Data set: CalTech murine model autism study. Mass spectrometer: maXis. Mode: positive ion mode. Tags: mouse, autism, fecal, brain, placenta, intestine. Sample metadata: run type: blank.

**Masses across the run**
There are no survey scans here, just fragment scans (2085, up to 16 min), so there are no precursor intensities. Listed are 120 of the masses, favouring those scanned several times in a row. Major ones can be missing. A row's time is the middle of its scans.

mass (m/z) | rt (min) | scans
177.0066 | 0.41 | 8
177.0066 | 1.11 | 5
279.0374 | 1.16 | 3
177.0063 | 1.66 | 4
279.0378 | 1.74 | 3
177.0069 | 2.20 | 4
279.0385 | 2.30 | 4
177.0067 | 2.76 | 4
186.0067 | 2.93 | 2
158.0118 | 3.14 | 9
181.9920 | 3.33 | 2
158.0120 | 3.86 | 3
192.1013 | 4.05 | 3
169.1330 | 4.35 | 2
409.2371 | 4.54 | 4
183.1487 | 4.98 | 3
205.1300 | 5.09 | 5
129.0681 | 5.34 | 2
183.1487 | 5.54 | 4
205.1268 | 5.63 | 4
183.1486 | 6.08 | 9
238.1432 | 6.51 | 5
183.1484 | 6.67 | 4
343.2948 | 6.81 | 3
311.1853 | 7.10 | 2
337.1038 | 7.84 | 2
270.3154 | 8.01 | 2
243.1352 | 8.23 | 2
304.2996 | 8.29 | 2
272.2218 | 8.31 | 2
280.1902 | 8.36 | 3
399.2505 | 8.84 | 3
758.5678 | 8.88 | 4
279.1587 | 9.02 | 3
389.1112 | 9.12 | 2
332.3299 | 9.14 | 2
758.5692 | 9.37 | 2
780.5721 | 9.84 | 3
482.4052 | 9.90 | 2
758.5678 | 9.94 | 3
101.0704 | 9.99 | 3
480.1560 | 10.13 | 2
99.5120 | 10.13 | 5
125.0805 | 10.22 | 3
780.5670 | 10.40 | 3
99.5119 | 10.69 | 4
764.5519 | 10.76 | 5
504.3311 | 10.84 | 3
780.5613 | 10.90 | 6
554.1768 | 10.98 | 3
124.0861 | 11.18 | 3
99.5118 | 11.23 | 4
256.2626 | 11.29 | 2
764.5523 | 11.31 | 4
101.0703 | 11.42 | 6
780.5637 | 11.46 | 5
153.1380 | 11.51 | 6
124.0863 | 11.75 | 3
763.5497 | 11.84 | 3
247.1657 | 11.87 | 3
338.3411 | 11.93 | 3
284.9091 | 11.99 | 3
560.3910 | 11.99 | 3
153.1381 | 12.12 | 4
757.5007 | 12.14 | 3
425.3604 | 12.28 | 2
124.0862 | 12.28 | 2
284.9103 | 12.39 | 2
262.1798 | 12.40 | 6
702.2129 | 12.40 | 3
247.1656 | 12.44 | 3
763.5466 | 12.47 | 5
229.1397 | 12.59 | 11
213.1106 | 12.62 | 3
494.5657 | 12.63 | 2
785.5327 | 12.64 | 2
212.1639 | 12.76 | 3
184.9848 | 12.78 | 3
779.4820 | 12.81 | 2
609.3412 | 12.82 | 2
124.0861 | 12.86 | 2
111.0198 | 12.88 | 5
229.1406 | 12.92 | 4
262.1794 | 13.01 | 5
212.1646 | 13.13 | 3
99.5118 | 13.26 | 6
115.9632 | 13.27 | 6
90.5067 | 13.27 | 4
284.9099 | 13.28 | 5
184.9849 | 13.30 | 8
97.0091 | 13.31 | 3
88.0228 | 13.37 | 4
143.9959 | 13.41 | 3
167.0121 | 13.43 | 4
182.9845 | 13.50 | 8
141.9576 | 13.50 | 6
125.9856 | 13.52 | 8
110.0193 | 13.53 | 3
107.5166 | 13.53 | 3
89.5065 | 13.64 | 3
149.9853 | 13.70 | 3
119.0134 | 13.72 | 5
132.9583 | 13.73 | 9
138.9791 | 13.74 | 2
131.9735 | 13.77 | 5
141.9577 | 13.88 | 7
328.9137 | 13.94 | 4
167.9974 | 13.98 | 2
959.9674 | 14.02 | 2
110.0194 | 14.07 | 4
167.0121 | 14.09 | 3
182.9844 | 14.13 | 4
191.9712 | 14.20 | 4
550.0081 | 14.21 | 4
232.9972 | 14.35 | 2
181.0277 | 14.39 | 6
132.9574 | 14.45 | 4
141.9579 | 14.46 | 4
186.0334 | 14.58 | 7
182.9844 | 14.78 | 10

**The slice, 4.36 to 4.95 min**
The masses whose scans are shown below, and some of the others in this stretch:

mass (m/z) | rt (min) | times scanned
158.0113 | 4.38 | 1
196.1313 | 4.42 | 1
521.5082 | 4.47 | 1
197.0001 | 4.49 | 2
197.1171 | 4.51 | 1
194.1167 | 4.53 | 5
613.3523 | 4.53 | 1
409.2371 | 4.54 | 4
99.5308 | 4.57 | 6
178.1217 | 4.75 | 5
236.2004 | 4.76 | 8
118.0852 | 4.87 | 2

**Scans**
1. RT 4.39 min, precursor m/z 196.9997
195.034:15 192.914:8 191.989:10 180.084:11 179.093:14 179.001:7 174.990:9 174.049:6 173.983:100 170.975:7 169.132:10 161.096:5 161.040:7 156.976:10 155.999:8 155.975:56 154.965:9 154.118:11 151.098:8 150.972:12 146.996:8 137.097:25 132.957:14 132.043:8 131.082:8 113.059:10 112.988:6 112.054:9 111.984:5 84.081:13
Best ion formula, uncertain: C7H5N2O3S+. This scan alone may not settle the call. Some main peaks are unassigned, so the spectrum may be mixed.

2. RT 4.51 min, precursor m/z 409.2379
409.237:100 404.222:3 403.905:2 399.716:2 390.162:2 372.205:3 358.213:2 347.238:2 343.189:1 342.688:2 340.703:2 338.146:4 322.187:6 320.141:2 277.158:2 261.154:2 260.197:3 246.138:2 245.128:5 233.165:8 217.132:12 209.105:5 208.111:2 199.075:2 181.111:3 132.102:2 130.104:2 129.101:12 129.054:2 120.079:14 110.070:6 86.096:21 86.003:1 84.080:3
No annotation.

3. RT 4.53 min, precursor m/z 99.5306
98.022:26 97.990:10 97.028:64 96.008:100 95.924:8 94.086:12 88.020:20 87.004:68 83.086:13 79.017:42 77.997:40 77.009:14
No annotation.

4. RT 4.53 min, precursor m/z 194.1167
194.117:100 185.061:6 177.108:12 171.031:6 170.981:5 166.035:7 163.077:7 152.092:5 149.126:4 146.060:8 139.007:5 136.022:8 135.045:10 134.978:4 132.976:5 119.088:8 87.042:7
Best ion formula, uncertain: C11H16NO2+. This scan alone may not settle the call.

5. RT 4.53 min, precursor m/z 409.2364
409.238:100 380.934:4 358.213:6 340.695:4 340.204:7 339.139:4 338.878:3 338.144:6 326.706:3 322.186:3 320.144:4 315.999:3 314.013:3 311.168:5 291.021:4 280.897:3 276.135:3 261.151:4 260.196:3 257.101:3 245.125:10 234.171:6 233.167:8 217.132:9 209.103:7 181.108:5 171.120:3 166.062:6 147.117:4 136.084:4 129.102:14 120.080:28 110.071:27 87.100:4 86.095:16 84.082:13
No confident match or formula.

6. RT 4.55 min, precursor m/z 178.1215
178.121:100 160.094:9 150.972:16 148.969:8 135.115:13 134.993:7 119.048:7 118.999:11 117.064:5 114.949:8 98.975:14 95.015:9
Best ion formula, uncertain: C11H16NO+. This scan alone may not settle the call.

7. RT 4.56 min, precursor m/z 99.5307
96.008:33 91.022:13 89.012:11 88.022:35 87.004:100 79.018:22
Unassigned.

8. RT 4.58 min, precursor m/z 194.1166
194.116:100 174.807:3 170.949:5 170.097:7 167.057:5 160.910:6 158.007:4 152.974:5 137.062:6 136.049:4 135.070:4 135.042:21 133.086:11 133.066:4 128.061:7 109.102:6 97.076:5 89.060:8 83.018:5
Best ion formula, uncertain: C11H16NO2+. This scan alone may not settle the call.

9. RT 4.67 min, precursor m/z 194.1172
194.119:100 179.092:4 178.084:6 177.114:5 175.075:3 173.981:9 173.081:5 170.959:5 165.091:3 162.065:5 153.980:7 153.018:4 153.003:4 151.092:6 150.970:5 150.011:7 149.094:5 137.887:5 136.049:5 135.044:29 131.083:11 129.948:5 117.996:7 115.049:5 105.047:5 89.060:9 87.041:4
Mass differences fit C3H9N to 135.044.

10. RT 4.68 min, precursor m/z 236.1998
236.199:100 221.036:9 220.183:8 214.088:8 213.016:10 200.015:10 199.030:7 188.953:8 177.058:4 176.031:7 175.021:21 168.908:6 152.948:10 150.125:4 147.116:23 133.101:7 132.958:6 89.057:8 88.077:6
Unassigned.

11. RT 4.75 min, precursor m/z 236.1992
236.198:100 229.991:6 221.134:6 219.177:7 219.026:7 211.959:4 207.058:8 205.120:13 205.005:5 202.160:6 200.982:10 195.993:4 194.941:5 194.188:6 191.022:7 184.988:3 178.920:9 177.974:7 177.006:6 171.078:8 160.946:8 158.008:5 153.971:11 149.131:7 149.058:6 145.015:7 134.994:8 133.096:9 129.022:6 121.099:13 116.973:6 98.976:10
Mass differences fit C2H2O to 194.188.

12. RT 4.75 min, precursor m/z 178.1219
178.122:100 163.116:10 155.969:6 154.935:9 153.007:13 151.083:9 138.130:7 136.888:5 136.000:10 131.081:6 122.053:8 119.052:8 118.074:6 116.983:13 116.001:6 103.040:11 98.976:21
Best ion formula, uncertain: C11H16NO+. This scan alone may not settle the call.

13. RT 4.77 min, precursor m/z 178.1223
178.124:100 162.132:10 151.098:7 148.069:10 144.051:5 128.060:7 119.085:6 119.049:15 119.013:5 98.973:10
Best ion formula, uncertain: C11H16NO+.

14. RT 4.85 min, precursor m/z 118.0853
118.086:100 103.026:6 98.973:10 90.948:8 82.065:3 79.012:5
Best ion formula, uncertain: C5H12NO2+. This scan alone may not settle the call.

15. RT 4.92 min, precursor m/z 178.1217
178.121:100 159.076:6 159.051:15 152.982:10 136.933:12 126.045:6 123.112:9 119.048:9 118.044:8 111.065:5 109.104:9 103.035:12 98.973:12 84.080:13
Best ion formula, uncertain: C11H16NO+. This scan alone may not settle the call.

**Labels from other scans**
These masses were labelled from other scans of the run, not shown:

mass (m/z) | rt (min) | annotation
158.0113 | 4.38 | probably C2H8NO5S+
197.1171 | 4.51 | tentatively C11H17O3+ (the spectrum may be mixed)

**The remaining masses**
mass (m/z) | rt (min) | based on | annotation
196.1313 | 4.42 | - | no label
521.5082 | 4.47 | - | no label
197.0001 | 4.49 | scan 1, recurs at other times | tentatively C7H5N2O3S+ (the spectrum may be mixed) (perhaps background, or a peak's tail)
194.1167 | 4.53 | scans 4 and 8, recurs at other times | tentatively C11H16NO2+ (perhaps background, or a peak's tail)
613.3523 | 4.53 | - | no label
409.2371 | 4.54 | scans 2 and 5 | no label
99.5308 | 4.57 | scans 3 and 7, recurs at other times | no label (perhaps background, or a peak's tail)
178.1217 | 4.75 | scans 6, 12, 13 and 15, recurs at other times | tentatively C11H16NO+ (perhaps background, or a peak's tail)
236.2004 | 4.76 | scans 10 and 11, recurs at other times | no label (perhaps background, or a peak's tail)
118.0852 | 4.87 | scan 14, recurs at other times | tentatively C5H12NO2+ (perhaps background, or a peak's tail)